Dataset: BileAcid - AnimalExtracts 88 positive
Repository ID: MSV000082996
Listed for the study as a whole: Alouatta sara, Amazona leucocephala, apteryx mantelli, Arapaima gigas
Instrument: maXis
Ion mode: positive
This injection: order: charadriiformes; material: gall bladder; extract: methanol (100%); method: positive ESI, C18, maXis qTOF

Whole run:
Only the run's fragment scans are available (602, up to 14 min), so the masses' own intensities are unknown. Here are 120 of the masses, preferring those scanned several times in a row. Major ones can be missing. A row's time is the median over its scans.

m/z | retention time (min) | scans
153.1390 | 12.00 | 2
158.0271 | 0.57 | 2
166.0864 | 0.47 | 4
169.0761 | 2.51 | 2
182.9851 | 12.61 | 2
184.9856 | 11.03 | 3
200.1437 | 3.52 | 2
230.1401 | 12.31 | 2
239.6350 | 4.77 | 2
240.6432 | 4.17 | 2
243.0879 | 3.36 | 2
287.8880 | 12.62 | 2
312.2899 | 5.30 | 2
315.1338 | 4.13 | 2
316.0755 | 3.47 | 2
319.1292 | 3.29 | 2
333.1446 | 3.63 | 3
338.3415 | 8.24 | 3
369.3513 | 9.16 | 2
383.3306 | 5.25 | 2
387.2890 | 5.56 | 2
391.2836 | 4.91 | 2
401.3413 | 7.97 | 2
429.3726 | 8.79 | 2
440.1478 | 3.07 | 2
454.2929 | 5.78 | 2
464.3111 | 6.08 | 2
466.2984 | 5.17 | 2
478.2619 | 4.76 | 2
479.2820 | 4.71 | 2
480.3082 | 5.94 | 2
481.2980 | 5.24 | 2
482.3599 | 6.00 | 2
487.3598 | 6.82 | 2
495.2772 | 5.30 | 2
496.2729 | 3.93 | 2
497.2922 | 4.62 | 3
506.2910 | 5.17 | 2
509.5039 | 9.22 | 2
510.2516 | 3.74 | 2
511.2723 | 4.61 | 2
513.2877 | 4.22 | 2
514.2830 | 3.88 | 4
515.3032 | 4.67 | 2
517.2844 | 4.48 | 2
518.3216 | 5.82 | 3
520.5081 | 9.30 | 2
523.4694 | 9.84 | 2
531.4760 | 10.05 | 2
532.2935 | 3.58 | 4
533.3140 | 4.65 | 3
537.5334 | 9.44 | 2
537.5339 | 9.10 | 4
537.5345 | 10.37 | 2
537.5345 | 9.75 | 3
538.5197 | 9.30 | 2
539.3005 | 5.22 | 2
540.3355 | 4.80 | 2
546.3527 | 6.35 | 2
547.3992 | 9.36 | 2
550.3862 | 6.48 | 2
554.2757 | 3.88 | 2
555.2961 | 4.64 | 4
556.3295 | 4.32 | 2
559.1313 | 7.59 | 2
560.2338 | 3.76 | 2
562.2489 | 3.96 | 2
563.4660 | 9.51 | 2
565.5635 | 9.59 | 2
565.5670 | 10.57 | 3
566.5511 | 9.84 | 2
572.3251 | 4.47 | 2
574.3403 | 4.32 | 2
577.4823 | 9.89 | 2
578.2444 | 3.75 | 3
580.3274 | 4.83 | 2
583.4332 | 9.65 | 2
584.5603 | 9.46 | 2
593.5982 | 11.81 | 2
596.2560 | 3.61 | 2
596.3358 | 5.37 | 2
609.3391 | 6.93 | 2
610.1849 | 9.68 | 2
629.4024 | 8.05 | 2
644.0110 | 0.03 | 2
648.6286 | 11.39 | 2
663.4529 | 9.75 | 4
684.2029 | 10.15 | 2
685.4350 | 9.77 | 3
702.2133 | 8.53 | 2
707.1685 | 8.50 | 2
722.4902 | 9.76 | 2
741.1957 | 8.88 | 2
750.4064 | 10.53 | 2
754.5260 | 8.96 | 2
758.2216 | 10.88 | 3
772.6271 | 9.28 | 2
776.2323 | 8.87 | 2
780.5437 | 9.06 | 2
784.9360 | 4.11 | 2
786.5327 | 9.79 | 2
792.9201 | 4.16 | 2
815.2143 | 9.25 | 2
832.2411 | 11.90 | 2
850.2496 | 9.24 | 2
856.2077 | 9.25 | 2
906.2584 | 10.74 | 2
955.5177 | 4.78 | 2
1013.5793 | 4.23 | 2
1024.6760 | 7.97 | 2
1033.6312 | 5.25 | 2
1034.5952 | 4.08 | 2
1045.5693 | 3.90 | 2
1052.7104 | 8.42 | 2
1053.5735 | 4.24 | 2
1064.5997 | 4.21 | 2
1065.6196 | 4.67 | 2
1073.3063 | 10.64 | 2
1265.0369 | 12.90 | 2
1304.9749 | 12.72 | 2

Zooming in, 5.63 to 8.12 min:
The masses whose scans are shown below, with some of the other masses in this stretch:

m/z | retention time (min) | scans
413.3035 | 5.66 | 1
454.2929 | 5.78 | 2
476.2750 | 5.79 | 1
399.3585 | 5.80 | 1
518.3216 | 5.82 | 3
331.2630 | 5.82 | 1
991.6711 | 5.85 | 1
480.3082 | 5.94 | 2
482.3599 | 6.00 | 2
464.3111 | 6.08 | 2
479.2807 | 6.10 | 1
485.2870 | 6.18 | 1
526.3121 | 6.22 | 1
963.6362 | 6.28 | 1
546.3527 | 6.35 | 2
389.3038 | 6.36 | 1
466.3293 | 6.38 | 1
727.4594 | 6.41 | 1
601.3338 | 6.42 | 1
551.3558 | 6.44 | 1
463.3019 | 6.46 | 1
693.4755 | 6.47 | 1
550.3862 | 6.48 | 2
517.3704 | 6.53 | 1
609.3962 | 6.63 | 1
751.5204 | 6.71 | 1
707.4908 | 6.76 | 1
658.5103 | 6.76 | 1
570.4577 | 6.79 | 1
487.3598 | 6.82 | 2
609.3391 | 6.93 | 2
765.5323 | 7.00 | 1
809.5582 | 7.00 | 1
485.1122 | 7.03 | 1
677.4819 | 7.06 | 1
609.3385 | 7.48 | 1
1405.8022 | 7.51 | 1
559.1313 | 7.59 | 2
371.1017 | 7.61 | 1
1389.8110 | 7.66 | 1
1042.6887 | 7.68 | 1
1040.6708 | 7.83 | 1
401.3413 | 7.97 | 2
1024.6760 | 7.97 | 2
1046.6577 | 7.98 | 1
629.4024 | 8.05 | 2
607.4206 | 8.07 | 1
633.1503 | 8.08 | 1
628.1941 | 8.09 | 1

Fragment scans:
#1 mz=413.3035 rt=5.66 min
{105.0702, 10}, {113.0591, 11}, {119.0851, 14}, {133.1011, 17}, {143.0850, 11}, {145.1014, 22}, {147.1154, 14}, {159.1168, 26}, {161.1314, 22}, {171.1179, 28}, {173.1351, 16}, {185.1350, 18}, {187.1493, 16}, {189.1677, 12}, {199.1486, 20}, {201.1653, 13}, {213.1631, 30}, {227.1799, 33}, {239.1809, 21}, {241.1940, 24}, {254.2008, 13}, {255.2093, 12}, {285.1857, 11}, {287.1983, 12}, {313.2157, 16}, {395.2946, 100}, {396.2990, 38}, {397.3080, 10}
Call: Likely formula C27H44O5 ([M+H-2H2O]+, ion C27H41O3+). Confidence 0.89.
Ranked candidates for C27H44O5 [M+H-2H2O]+:
CC(=CCCC(C)C1CCC2C3C(O)CC4CC(O)CCC4(C)C3CC(O)C12C)C(=O)O 0.38
C=CCC(CC(C)C1CCC2C3C(O)CC4CC(O)CCC4(C)C3CC(O)C12C)C(=O)O 0.04
not listed 0.58
Fragment ions:
395.2946 = C27H39O2+ (H2O lost)
313.2157 = C21H29O2+
285.1857 = C19H25O2+
241.1940 = C18H25+
227.1799 = C17H23+
213.1631 = C16H21+
199.1486 = C15H19+
159.1168 = C12H15+
145.1014 = C11H13+
143.0850 = C11H11+
133.1011 = C10H13+
119.0851 = C9H11+
113.0591 = C6H9O2+
105.0702 = C8H9+

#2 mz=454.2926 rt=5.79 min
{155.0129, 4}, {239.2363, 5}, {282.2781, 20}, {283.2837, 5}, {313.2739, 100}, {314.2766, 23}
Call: Fragments are those of a lysophosphatidylethanolamine. Mass fits LPE 16:0, C21H44NO7P, as [M+H]+.
Fragment ions:
313.2739 = C19H37O3+
282.2781 = C18H36NO+
239.2363 = C16H31O+

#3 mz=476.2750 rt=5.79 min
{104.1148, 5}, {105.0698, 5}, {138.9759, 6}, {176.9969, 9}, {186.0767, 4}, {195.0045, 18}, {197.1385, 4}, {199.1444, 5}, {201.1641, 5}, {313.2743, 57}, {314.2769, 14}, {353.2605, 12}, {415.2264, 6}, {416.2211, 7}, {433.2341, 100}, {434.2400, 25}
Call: Comes out with scan 2, and together they fit one molecule, C21H44NO7P, as [M+H]+ there and [M+Na]+ here. A weak lead: LPE 16:0, C21H44NO7P, [M+Na]+.

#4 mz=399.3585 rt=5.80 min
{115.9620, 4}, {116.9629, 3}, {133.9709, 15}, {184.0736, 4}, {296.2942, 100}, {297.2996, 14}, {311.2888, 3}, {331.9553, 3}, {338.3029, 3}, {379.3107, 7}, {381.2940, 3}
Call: Likely pendecamaine, CCCCCCCCCCCCCCCC(=O)NCCC[N+](C)(C)CC(=O)[O-] or a close isomer (C23H46N2O3, [M+H]+). Confidence 0.70.
Fragment ions:
296.2942 = C19H38NO+

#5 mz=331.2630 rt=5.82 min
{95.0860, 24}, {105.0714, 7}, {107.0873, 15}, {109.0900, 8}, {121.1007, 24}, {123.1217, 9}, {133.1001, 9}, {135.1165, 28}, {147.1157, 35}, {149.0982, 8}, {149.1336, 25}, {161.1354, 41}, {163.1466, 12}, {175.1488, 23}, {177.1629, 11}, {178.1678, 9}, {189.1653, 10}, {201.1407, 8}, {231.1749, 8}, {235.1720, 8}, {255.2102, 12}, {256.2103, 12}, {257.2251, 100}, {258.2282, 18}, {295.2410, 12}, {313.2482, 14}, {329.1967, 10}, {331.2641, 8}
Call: Precursor loses 2 H2O to 295.2410. Small ions: 135.1165 C10H15+, 121.1007 C9H13+, 95.0860 C7H11+. No formula scored well. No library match.

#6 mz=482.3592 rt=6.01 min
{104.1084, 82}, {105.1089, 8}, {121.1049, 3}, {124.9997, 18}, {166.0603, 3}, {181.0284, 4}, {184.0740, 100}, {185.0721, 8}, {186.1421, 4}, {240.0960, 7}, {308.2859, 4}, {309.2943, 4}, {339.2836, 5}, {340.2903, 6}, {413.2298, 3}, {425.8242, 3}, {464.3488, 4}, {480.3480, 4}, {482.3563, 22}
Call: Likely the lipid LPC O-16:0 (C24H52NO6P, [M+H]+). This scan alone may not settle the call. Confidence 0.85.
Fragment ions:
482.3563 = C24H53NO6P+ (precursor)
184.0740 = C5H15NO4P+
124.9997 = C2H6O4P+

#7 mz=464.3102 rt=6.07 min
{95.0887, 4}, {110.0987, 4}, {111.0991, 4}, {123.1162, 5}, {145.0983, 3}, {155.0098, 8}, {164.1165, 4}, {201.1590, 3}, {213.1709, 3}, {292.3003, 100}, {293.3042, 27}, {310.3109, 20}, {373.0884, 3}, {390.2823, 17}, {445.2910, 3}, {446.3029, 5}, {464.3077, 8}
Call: Ranked ion formulas (unconfirmed): C25H42N3O5+, score 0.18. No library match.

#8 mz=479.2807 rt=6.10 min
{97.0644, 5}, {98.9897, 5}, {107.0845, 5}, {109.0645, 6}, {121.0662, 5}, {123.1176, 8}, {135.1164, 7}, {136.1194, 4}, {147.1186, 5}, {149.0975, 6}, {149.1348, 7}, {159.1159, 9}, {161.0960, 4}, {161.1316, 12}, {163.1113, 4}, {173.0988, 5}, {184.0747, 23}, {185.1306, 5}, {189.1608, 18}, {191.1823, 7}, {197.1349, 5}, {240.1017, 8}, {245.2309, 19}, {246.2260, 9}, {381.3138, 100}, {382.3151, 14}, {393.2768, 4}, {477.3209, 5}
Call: Small ions: 135.1164 C10H15+, 109.0645 C7H9O+. No formula scored well. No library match.

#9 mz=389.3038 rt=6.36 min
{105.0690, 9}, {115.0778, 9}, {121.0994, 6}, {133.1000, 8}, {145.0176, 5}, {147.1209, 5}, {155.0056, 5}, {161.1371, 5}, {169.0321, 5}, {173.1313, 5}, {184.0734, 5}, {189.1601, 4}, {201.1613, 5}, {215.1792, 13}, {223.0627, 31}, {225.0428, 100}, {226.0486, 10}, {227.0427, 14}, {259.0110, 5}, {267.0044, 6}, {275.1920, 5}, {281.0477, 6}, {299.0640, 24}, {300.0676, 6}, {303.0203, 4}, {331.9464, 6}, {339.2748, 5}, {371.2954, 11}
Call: Likely siloxane background ion. Confidence 0.95.

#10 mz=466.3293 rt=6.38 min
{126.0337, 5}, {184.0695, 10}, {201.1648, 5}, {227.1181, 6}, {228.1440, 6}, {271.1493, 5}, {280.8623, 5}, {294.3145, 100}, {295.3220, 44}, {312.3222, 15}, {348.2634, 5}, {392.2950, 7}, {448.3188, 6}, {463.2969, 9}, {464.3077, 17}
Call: Tentative composition C23H49NO6P+. The call may need more than this one scan. Confidence 0.73.
Fragment ions:
448.3188 = C23H47NO5P+ (H2O lost)
294.3145 = C20H40N+

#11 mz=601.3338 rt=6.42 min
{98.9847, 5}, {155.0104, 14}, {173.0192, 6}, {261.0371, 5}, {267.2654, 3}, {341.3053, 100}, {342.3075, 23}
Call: Likely the lipid LPI 18:0 (C27H53O12P, [M+H]+). Confidence 0.78.
Fragment ions:
341.3053 = C21H41O3+
261.0371 = C6H14O9P+
155.0104 = C3H8O5P+
98.9847 = H4O4P+

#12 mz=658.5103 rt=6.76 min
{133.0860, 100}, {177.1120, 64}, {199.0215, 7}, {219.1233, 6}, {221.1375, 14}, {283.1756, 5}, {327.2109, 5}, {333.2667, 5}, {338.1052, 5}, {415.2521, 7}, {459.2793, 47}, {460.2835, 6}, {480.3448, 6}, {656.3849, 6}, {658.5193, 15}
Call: Likely formula C33H68O11 ([M+NH4]+, ion C33H72NO11+). Confidence 0.88.
Ranked candidates for C33H68O11 [M+NH4]+:
CCCCCCCCCCCC(C)OCCOCCOCCOCCOCCOCCOCCOCCOCCOCCO 0.13
C13-Alcohol-10-ethoxylate, CCCCCCCCCCCCCOCCOCCOCCOCCOCCOCCOCCOCCOCCOCCO 0.11
not listed 0.76
Fragment ions:
459.2793 = C20H43O11+
283.1756 = C12H27O7+
221.1375 = C10H21O5+
219.1233 = C10H19O5+
177.1120 = C8H17O4+
133.0860 = C6H13O3+

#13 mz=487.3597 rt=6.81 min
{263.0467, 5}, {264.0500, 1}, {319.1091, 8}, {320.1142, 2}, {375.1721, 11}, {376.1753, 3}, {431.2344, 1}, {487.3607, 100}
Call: Tentative composition C25H52NaO7+. Another ion of the same compound would help confirm this.

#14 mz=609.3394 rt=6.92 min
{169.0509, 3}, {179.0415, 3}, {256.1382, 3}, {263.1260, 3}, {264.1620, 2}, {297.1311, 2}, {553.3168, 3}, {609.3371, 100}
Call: Tentative composition C34H50NaO8+. This scan alone may not settle the call.

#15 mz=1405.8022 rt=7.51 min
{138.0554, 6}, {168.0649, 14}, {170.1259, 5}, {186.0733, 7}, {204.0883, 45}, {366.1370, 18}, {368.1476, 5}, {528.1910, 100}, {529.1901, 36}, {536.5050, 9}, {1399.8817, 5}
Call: Tentative composition C66H121N2O29+. Much of the strong signal is not assigned to this ion.

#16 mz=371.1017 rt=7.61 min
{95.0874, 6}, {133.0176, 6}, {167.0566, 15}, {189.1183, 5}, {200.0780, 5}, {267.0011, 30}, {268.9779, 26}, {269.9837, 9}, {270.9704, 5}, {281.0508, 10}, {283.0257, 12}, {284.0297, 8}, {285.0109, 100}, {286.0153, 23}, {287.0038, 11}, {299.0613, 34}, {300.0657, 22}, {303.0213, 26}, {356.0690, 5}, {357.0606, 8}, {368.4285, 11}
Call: Likely siloxane background ion. Confidence 0.95.

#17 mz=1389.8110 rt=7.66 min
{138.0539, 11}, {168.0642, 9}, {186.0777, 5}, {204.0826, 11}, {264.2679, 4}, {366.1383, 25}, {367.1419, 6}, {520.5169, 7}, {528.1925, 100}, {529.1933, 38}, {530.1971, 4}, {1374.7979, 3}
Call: The ion is C66H121N2O28+. Much of the strong signal is not assigned to this ion.

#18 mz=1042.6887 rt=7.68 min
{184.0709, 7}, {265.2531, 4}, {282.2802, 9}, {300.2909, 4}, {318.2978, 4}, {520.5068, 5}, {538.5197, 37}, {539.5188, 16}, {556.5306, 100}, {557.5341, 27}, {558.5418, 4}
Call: Tentative composition C52H100NO19+. Much of the strong signal is not assigned to this ion.

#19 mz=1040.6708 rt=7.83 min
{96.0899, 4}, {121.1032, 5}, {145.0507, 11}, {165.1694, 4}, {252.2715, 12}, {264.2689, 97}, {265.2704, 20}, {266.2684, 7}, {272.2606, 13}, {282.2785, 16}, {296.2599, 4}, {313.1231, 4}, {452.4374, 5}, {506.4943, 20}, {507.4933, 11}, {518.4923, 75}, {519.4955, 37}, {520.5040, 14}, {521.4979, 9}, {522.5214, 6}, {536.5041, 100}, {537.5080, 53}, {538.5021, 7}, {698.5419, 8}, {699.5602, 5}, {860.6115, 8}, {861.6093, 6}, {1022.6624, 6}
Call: Tentative composition C52H98NO19+.

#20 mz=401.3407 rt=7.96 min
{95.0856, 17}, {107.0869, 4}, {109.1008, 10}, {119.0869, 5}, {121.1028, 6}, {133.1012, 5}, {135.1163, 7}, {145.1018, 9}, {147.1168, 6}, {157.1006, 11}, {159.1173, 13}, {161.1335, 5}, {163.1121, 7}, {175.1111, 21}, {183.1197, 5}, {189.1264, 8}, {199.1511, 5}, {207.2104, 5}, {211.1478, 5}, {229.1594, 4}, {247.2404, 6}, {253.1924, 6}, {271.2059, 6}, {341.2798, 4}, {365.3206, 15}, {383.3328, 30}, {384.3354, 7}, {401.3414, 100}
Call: Likely formula C27H44O2 ([M+H]+, ion C27H45O2+). Confidence 0.98. Likely class: Steroids and steroid derivatives.
Ranked candidates for C27H44O2 [M+H]+:
7-Oxocholesterol, CC(C)CCCC(C)C1CCC2C3C(=O)C=C4CC(O)CCC4(C)C3CCC12C 0.34
CC(C)CCCC(C)C1CCC2C3CCC45OC4C(=O)CCC5(C)C3CCC12C 0.09
CC(C)CCCC(C)C1CC(O)C2C3CC=C4CC(=O)CCC4(C)C3CCC12C 0.08
alfacalcidol, C=C1C(=CC=C2CCCC3(C)C2CCC3C(C)CCCC(C)C)CC(O)CC1O 0.06
CC(C)CCCC(C)C1CCC2C3C(=O)C=C4CCCC(O)C4(C)C3CCC12C 0.05
not listed 0.38
Fragment ions:
401.3414 = C27H45O2+ (precursor)
365.3206 = C27H41+ (2 H2O lost)
271.2059 = C19H27O+
229.1594 = C16H21O+
211.1478 = C16H19+
207.2104 = C15H27+
189.1264 = C13H17O+
175.1111 = C12H15O+
163.1121 = C11H15O+
159.1173 = C12H15+
157.1006 = C12H13+
147.1168 = C11H15+
145.1018 = C11H13+
135.1163 = C10H15+
133.1012 = C10H13+
109.1008 = C8H13+
95.0856 = C7H11+

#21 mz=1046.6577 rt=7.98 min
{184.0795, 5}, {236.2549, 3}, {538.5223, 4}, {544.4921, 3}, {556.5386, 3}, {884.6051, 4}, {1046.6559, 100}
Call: Tentative composition C52H97NNaO18+.

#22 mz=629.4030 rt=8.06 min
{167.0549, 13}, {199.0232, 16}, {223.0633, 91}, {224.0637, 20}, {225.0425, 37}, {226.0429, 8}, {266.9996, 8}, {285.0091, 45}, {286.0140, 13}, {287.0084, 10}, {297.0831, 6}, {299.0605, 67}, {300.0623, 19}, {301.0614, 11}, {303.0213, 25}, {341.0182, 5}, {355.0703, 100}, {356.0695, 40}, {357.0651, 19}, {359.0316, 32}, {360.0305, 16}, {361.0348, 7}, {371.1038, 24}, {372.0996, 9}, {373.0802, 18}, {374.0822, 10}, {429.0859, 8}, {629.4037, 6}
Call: Likely siloxane background ion. Confidence 0.95.

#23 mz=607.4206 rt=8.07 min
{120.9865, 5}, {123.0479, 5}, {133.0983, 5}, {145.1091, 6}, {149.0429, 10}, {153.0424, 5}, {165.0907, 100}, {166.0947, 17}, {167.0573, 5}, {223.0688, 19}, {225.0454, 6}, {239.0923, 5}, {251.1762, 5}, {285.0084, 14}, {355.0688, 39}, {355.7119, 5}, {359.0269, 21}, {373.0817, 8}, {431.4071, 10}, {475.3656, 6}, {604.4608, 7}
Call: Tentative composition C35H59O8+. Much of the strong signal is not assigned to this ion.

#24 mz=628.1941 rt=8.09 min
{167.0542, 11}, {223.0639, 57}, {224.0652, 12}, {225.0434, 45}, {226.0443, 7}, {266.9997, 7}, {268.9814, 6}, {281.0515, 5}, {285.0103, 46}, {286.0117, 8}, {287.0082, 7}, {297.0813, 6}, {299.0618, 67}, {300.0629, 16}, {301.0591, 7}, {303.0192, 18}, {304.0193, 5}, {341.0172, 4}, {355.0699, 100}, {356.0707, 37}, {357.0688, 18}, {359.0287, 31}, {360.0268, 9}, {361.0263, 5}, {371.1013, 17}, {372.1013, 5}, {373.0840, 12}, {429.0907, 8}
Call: Likely siloxane background ion. Confidence 0.95.

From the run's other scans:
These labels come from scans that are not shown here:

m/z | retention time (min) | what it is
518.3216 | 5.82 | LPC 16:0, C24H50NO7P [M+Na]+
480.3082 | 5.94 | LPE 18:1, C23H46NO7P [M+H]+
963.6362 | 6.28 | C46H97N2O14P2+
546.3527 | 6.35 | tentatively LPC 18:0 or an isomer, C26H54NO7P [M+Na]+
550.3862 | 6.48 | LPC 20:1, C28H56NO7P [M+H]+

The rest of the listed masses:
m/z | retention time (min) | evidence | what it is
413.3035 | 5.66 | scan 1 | probably C27H44O5 [M+H-2H2O]+
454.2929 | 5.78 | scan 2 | LPE 16:0, C21H44NO7P [M+H]+
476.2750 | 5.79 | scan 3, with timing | probably [M+Na]+ of the molecule that gives 454.2929 (LPE 16:0)
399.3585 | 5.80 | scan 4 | likely pendecamaine or an isomer, C23H46N2O3 [M+H]+, usually a lab contaminant
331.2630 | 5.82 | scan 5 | unassigned
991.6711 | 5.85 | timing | probably [2M+H]+ of the molecule that gives 518.3216 (LPC 16:0)
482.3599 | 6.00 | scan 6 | likely LPC O-16:0, C24H52NO6P [M+H]+
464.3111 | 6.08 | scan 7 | unassigned
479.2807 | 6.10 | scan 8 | unassigned
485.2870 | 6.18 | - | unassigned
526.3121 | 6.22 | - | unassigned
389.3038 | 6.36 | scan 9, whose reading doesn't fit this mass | unassigned
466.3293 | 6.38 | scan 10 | tentatively C23H49NO6P+
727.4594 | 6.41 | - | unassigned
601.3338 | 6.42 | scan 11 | likely LPI 18:0, C27H53O12P [M+H]+
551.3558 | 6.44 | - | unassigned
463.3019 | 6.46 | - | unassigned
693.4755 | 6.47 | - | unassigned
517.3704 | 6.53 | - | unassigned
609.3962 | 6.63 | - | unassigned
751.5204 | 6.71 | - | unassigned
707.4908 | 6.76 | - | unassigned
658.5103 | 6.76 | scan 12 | probably C33H68O11 [M+NH4]+
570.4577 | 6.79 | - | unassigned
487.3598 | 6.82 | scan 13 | tentatively C25H52NaO7+
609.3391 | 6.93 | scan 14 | tentatively C34H50NaO8+
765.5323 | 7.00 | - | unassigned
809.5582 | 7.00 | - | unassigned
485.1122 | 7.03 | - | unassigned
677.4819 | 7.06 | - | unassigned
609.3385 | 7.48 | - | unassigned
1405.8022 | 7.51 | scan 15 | tentatively C66H121N2O29+ (the spectrum may be mixed)
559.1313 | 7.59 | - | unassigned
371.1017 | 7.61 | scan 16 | probably a siloxane background ion
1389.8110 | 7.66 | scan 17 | probably C66H121N2O28+ (the spectrum may be mixed)
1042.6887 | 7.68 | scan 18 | tentatively C52H100NO19+ (the spectrum may be mixed)
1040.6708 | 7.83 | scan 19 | tentatively C52H98NO19+
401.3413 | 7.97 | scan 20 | probably C27H44O2 [M+H]+
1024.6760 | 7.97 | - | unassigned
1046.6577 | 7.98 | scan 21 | tentatively C52H97NNaO18+
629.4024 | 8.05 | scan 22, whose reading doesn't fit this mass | unassigned
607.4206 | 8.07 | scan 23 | tentatively C35H59O8+ (the spectrum may be mixed)
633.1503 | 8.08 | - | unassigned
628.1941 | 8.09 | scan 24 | probably a siloxane background ion

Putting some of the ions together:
- At 5.78 min, 2 masses probably come from one molecule, LPE 16:0 (C21H44NO7P): 454.2929 [M+H]+ and 476.2750 [M+Na]+.
- At 5.82 min, 2 masses probably come from one molecule, LPC 16:0 (C24H50NO7P): 518.3216 [M+Na]+ and 991.6711 [2M+H]+.